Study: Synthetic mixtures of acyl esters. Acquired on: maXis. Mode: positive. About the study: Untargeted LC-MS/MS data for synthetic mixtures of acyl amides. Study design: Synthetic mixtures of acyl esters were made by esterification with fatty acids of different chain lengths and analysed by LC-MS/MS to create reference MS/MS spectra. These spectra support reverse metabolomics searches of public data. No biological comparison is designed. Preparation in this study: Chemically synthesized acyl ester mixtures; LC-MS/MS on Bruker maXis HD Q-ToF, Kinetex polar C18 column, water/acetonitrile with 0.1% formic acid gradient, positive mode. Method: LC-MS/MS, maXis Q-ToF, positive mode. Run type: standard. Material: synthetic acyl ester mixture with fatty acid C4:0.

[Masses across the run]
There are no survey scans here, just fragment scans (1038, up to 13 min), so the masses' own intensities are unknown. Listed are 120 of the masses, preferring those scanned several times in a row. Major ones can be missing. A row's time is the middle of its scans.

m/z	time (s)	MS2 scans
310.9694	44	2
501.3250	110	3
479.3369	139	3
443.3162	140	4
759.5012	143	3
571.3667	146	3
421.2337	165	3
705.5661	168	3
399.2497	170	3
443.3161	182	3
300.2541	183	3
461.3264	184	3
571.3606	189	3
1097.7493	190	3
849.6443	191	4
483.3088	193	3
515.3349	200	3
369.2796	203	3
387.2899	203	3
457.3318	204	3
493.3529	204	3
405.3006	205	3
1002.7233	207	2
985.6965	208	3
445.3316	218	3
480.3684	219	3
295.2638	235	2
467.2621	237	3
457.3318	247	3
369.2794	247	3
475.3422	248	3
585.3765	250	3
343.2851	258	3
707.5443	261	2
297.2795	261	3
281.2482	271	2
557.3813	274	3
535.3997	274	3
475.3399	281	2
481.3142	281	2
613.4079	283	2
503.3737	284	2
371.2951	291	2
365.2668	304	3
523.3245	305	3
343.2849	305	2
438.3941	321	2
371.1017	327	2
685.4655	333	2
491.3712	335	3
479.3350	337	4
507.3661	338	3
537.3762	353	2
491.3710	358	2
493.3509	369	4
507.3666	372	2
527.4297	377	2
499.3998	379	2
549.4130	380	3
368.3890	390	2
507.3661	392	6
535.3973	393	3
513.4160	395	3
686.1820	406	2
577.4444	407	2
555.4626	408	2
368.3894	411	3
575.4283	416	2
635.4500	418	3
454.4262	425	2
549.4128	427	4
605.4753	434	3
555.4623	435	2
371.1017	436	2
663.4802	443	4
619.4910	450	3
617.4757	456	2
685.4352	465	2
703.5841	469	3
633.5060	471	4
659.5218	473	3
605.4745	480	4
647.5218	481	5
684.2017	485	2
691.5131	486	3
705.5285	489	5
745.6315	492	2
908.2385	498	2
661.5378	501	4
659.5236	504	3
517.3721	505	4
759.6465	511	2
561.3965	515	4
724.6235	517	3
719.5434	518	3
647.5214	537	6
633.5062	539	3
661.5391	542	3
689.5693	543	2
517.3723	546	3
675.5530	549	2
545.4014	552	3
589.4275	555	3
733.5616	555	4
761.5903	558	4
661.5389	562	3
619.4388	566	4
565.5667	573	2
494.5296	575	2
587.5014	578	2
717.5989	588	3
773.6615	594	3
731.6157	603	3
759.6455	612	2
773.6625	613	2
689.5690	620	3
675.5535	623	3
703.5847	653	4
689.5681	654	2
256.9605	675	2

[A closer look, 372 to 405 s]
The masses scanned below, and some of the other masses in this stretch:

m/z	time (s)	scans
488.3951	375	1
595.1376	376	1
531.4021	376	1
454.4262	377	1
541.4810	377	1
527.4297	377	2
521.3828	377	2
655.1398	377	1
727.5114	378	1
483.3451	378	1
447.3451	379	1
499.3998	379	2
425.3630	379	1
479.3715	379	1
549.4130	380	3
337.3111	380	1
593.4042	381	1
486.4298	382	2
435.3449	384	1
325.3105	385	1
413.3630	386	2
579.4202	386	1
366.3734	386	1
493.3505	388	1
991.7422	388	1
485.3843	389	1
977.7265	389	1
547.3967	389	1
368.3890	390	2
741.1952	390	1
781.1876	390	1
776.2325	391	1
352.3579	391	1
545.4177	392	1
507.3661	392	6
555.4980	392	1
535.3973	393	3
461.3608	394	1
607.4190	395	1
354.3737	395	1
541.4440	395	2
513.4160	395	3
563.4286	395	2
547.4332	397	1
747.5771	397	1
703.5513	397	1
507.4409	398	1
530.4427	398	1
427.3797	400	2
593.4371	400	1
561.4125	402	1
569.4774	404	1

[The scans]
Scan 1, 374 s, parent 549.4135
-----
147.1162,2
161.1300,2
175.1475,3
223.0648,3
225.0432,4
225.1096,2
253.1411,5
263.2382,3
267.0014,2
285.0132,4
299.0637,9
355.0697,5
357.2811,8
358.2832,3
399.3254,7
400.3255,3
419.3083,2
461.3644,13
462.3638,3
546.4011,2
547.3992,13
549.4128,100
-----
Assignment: Ion formula probably C31H58NaO6+. A better scan would help confirm this.

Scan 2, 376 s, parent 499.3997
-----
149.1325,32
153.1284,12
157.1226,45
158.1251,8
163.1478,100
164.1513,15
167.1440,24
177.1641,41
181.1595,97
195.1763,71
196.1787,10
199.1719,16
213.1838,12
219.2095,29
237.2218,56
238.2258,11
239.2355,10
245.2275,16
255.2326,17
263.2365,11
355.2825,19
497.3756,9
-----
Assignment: C29H55O6+; most likely C29H54O6 as [M+H]+. No structure assigned. Estimated probability 0.81. Likely class: Fatty Acyls.
Peaks: 149.1325 C11H17+; 157.1226 C9H17O2+; 163.1478 C12H19+; 177.1641 C13H21+; 213.1838 C13H25O2+; 219.2095 C16H27+; 237.2218 C16H29O+; 239.2355 C16H31O+; 255.2326 C16H31O2+; 263.2365 C18H31O+; 355.2825 C21H39O4+

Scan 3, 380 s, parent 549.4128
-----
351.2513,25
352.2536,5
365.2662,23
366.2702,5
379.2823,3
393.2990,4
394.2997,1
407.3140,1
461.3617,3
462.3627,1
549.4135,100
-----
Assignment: Ion formula probably C31H58NaO6+. Estimated probability 0.52.
Peaks: 365.2662 C20H38NaO4+; 393.2990 C24H41O4+; 461.3617 C29H49O4+; 549.4135 C31H58NaO6+ precursor

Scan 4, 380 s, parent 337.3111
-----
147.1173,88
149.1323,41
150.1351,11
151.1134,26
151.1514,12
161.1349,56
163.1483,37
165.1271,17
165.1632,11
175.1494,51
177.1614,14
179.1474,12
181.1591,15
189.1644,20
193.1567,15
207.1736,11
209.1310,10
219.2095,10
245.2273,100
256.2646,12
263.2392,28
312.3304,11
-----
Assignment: Ion formula probably C22H41O2+. A better scan would help confirm this.

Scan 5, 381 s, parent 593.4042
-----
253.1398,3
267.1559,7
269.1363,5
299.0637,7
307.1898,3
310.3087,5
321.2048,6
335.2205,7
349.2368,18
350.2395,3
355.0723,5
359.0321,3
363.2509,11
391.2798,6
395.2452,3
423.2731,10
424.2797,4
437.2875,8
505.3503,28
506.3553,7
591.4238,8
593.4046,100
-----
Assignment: Ion formula probably C32H58NaO8+. A better scan would help confirm this. Estimated probability 0.53.
Peaks: 253.1398 C12H22NaO4+; 267.1559 C13H24NaO4+; 269.1363 C12H22NaO5+; 307.1898 C18H27O4+; 321.2048 C19H29O4+; 335.2205 C20H31O4+; 349.2368 C21H33O4+; 391.2798 C22H40NaO4+; 423.2731 C24H39O6+; 593.4046 C32H58NaO8+ precursor

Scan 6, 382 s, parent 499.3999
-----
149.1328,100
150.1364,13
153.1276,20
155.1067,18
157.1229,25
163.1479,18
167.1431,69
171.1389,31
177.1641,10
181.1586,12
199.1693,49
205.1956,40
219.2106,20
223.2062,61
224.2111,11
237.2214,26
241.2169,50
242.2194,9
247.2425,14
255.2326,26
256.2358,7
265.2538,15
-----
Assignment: C29H55O6+; most likely C29H54O6 as [M+H]+. No structure assigned. Estimated probability 0.92.
Peaks: 149.1328 C11H17+; 153.1276 C10H17O+; 155.1067 C9H15O2+; 157.1229 C9H17O2+; 163.1479 C12H19+; 167.1431 C11H19O+; 177.1641 C13H21+; 181.1586 C12H21O+; 199.1693 C12H23O2+; 205.1956 C15H25+; 219.2106 C16H27+; 223.2062 C15H27O+; 237.2214 C16H29O+; 241.2169 C15H29O2+; 247.2425 C18H31+

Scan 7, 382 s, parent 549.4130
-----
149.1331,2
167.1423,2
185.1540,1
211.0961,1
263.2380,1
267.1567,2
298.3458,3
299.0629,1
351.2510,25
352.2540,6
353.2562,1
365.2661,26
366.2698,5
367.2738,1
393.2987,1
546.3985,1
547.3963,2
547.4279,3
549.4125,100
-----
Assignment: Ion formula probably C31H58NaO6+. Estimated probability 0.52.
Peaks: 149.1331 C11H17+; 167.1423 C11H19O+; 185.1540 C11H21O2+; 267.1567 C13H24NaO4+; 365.2661 C20H38NaO4+; 549.4125 C31H58NaO6+ precursor

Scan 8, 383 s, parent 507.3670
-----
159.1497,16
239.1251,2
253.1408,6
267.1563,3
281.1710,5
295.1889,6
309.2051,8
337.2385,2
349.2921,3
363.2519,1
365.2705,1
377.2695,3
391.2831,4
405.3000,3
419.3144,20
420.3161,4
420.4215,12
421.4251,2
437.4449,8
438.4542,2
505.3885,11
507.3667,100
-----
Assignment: Ion formula probably C28H52NaO6+. A better scan would help confirm this.

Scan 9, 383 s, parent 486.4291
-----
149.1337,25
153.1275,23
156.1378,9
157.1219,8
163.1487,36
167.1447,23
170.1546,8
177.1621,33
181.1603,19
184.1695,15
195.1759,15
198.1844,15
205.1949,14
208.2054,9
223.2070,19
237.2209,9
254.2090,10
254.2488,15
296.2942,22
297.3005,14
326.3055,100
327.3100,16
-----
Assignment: The ion is C30H57NNaO2+. Another ion of the same compound would help confirm this. Estimated probability 0.92.
Peaks: 153.1275 C10H17O+; 156.1378 C9H18NO+; 157.1219 C9H17O2+; 163.1487 C12H19+; 170.1546 C10H20NO+; 184.1695 C11H22NO+; 198.1844 C12H24NO+; 205.1949 C15H25+; 208.2054 C14H26N+; 237.2209 C16H29O+; 254.2090 C13H29NNaO2+; 296.2942 C19H38NO+; 326.3055 C20H40NO2+

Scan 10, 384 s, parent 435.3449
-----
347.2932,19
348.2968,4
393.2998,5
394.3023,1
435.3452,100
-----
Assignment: [M+Na]+ of C25H48O4; a weak lead is 6-nonadecan-9-yloxy-6-oxohexanoic acid, CCCCCCCCCCC(CCCCCCCC)OC(=O)CCCCC(=O)O or something close to it. Another ion of the same compound would help confirm this. Estimated probability 0.51.
Peaks: 347.2932 C23H39O2+; 435.3452 C25H48NaO4+ precursor

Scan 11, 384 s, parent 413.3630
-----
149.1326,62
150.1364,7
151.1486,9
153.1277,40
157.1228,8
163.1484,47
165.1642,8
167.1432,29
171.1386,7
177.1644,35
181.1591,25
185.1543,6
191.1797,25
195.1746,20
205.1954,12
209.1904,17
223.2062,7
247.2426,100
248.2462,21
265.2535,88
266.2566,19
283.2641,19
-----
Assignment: Appears at about the same time as scan 10, and together they fit one molecule, C25H48O4, as [M+Na]+ there and [M+H]+ here. So this ion is probably C25H49O4+.
Peaks: 149.1326 C11H17+; 151.1486 C11H19+; 153.1277 C10H17O+; 157.1228 C9H17O2+; 163.1484 C12H19+; 165.1642 C12H21+; 167.1432 C11H19O+; 171.1386 C10H19O2+; 177.1644 C13H21+; 181.1591 C12H21O+; 191.1797 C14H23+; 195.1746 C13H23O+; 205.1954 C15H25+; 209.1904 C14H25O+; 223.2062 C15H27O+

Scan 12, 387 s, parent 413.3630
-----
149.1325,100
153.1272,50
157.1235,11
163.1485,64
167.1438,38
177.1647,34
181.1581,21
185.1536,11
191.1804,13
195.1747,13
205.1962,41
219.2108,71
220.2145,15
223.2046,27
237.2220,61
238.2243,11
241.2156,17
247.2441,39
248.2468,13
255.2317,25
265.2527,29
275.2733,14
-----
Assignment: Comes out with scan 10, and the two masses fit one molecule, C25H48O4, as [M+Na]+ there and [M+H]+ here. [M+H]+ of C25H48O4; a weak lead is 6-nonadecan-9-yloxy-6-oxohexanoic acid, CCCCCCCCCCC(CCCCCCCC)OC(=O)CCCCC(=O)O or something close to it. Estimated probability 0.52.
Peaks: 149.1325 C11H17+; 153.1272 C10H17O+; 163.1485 C12H19+; 181.1581 C12H21O+; 185.1536 C11H21O2+; 195.1747 C13H23O+; 219.2108 C16H27+; 223.2046 C15H27O+; 237.2220 C16H29O+; 241.2156 C15H29O2+; 255.2317 C16H31O2+; 265.2527 C18H33O+

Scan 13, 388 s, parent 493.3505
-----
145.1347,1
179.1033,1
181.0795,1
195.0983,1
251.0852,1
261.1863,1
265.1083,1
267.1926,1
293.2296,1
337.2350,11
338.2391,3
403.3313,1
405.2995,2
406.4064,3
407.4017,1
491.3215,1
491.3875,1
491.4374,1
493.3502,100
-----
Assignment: Ion formula probably C27H50NaO6+. A better scan would help confirm this. Estimated probability 0.70.
Peaks: 179.1033 C9H16NaO2+; 195.0983 C9H16NaO3+; 267.1926 C14H28NaO3+; 337.2350 C18H34NaO4+; 405.2995 C25H41O4+; 493.3502 C27H50NaO6+ precursor

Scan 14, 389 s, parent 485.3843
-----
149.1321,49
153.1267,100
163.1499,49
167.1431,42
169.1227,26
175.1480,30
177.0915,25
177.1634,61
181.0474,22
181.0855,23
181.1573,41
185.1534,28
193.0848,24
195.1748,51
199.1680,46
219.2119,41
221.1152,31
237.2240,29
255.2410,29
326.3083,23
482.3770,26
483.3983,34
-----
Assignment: The ion is C28H53O6+. Estimated probability 0.97.
Peaks: 149.1321 C11H17+; 153.1267 C10H17O+; 167.1431 C11H19O+; 169.1227 C10H17O2+; 175.1480 C13H19+; 177.0915 C11H13O2+; 177.1634 C13H21+; 181.0855 C10H13O3+; 185.1534 C11H21O2+; 193.0848 C11H13O3+; 195.1748 C13H23O+; 199.1680 C12H23O2+

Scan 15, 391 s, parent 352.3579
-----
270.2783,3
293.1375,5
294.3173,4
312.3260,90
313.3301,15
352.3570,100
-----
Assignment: The ion is C23H46NO+. Estimated probability 0.94.
Peaks: 312.3260 C20H42NO+ (C3H4 lost); 352.3570 C23H46NO+ precursor

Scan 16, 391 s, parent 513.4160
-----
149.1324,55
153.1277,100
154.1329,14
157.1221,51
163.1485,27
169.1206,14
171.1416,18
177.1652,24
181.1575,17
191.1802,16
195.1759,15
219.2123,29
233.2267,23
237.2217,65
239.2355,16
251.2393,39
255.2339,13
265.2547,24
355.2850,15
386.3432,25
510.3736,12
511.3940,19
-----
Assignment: C30H57O6+; most likely C30H56O6 as [M+H]+. No structure assigned. Estimated probability 0.78. Likely class: Fatty Acyls.
Peaks: 149.1324 C11H17+; 153.1277 C10H17O+; 157.1221 C9H17O2+; 163.1485 C12H19+; 181.1575 C12H21O+; 233.2267 C17H29+; 237.2217 C16H29O+; 239.2355 C16H31O+; 355.2850 C21H39O4+

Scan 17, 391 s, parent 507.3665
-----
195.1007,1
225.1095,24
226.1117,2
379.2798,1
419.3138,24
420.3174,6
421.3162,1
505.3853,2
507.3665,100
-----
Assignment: C28H52NaO6+; most likely C28H52O6 as [M+Na]+. No structure assigned. Estimated probability 0.94.
Peaks: 225.1095 C10H18NaO4+; 507.3665 C28H52NaO6+ precursor

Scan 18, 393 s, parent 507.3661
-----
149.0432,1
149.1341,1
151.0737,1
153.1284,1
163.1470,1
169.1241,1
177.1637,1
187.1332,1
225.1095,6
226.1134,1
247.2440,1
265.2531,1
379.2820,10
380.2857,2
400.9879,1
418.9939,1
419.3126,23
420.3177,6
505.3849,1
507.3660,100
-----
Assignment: C28H52NaO6+; most likely C28H52O6 as [M+Na]+. No structure assigned. Estimated probability 0.90.
Peaks: 177.1637 C13H21+; 187.1332 C10H19O3+; 225.1095 C10H18NaO4+; 265.2531 C18H33O+; 419.3126 C24H44NaO4+ (C4H8O2 lost); 507.3660 C28H52NaO6+ precursor

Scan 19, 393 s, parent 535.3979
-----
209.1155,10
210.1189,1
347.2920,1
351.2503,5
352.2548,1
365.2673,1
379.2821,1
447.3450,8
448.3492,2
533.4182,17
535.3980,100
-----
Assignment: Comes out with scan 16, and the two masses fit one molecule, C30H56O6, as [M+H]+ there and [M+Na]+ here. The ion is then C30H56NaO6+.

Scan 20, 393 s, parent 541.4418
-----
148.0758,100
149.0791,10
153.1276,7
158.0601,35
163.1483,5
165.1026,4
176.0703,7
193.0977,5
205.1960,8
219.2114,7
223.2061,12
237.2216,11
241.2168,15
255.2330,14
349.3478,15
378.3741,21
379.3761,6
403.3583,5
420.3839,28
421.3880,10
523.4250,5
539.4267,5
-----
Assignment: Small ions: 163.1483 C12H19+, 153.1276 C10H17O+. No confident formula. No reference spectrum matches.

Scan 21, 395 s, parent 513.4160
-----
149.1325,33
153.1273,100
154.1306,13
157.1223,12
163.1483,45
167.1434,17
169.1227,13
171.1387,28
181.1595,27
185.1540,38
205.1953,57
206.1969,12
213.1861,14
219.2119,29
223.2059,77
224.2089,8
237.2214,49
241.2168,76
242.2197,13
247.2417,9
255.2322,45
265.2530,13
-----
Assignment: [M+H]+ of C30H56O6; a weak lead is 11,14-di(octanoyloxy)tetradecanoic acid, CCCCCCCC(=O)OCCCC(CCCCCCCCCC(=O)O)OC(=O)CCCCCCC or something close to it. Estimated probability 0.51. Likely class: Fatty Acyls.
Peaks: 149.1325 C11H17+; 153.1273 C10H17O+; 157.1223 C9H17O2+; 163.1483 C12H19+; 167.1434 C11H19O+; 169.1227 C10H17O2+; 185.1540 C11H21O2+; 205.1953 C15H25+; 223.2059 C15H27O+; 237.2214 C16H29O+; 241.2168 C15H29O2+; 247.2417 C18H31+; 255.2322 C16H31O2+; 265.2530 C18H33O+

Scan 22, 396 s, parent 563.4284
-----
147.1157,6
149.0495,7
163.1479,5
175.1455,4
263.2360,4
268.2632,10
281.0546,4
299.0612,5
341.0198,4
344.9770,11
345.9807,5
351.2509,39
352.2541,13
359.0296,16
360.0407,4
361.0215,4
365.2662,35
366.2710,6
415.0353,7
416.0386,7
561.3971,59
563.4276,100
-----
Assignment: Ion formula probably C32H60NaO6+. A better scan would help confirm this.

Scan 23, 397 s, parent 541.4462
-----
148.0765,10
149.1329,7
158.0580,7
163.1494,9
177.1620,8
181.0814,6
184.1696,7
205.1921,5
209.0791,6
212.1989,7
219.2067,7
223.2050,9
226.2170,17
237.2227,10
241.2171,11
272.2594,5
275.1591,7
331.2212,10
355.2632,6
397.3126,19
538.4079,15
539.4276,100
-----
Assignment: Ion formula probably C32H61O6+.

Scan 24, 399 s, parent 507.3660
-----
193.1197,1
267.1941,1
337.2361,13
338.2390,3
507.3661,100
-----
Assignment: C28H52NaO6+; most likely C28H52O6 as [M+Na]+. No structure assigned. A better scan would help confirm this. Estimated probability 0.83.
Peaks: 193.1197 C10H18NaO2+; 267.1941 C16H27O3+; 337.2361 C20H33O4+; 507.3661 C28H52NaO6+ precursor

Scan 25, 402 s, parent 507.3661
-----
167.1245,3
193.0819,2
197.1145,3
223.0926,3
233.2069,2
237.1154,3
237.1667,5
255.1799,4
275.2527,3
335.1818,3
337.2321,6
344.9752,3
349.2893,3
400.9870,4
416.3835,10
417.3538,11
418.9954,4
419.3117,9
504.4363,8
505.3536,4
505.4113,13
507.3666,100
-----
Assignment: The ion is C28H52NaO6+. A better scan would help confirm this.

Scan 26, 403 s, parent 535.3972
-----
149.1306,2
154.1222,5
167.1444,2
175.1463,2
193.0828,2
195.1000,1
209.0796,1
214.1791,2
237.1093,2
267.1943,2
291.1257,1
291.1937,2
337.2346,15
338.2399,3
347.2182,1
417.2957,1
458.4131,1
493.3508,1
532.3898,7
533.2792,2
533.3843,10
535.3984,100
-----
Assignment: Elutes with scan 21, and together they fit one molecule, C30H56O6, as [M+H]+ there and [M+Na]+ here. So this ion is probably C30H56NaO6+.

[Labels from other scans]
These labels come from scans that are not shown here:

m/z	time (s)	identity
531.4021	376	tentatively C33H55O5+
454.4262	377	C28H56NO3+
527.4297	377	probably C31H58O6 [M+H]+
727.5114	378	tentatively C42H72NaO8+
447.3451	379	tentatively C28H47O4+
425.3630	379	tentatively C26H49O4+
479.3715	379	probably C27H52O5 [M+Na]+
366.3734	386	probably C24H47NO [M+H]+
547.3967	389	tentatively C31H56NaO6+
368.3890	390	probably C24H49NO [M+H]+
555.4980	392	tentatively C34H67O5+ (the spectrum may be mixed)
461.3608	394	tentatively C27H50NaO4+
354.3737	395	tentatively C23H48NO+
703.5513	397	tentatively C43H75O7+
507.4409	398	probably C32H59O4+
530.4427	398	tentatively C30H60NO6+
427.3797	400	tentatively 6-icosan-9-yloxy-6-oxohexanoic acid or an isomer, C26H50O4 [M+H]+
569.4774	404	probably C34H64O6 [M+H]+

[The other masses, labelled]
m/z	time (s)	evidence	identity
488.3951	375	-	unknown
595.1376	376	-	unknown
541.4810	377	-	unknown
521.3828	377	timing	probably [M+Na]+ of the molecule that gives 499.3998 (C29H54O6)
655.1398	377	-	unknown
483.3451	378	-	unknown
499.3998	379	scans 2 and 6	probably C29H54O6 [M+H]+
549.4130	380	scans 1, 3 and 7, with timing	probably [M+Na]+ of the molecule that gives 527.4297 (C31H58O6)
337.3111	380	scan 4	tentatively C22H41O2+
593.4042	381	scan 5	tentatively C32H58NaO8+
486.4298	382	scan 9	probably C30H57NNaO2+
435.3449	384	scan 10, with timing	probably [M+Na]+ of the molecule that gives 413.3630 (tentatively 6-nonadecan-9-yloxy-6-oxohexanoic acid or an isomer)
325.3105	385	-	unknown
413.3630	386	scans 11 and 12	tentatively 6-nonadecan-9-yloxy-6-oxohexanoic acid or an isomer, C25H48O4 [M+H]+
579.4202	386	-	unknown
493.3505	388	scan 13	tentatively C27H50NaO6+
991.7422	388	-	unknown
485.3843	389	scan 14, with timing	probably [M+H]+ of the molecule that gives 507.3661 (C28H52O6)
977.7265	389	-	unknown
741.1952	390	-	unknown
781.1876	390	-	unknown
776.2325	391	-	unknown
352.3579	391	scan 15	C23H46NO+
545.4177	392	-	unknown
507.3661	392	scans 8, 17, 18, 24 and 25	probably C28H52O6 [M+Na]+
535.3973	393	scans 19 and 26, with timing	probably [M+Na]+ of the molecule that gives 513.4160 (tentatively 11,14-di(octanoyloxy)tetradecanoic acid or an isomer)
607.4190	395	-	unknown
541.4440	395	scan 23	tentatively C32H61O6+
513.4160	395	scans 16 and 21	tentatively 11,14-di(octanoyloxy)tetradecanoic acid or an isomer, C30H56O6 [M+H]+
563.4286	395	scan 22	tentatively C32H60NaO6+
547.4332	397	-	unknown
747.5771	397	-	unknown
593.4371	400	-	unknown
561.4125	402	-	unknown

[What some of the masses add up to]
- At 377 s, 2 masses probably come from one molecule, C31H58O6: 527.4297 [M+H]+ and 549.4130 [M+Na]+.
- At 379 s, 2 masses probably come from one molecule, C29H54O6: 499.3998 [M+H]+ and 521.3828 [M+Na]+.
- At 386 s, 2 masses probably come from one molecule, tentatively 6-nonadecan-9-yloxy-6-oxohexanoic acid or an isomer (C25H48O4): 413.3630 [M+H]+ and 435.3449 [M+Na]+.
- At 392 s, 2 masses probably come from one molecule, C28H52O6: 507.3661 [M+Na]+ and 485.3843 [M+H]+.
- At 395 s, 2 masses probably come from one molecule, tentatively 11,14-di(octanoyloxy)tetradecanoic acid or an isomer (C30H56O6): 513.4160 [M+H]+ and 535.3973 [M+Na]+.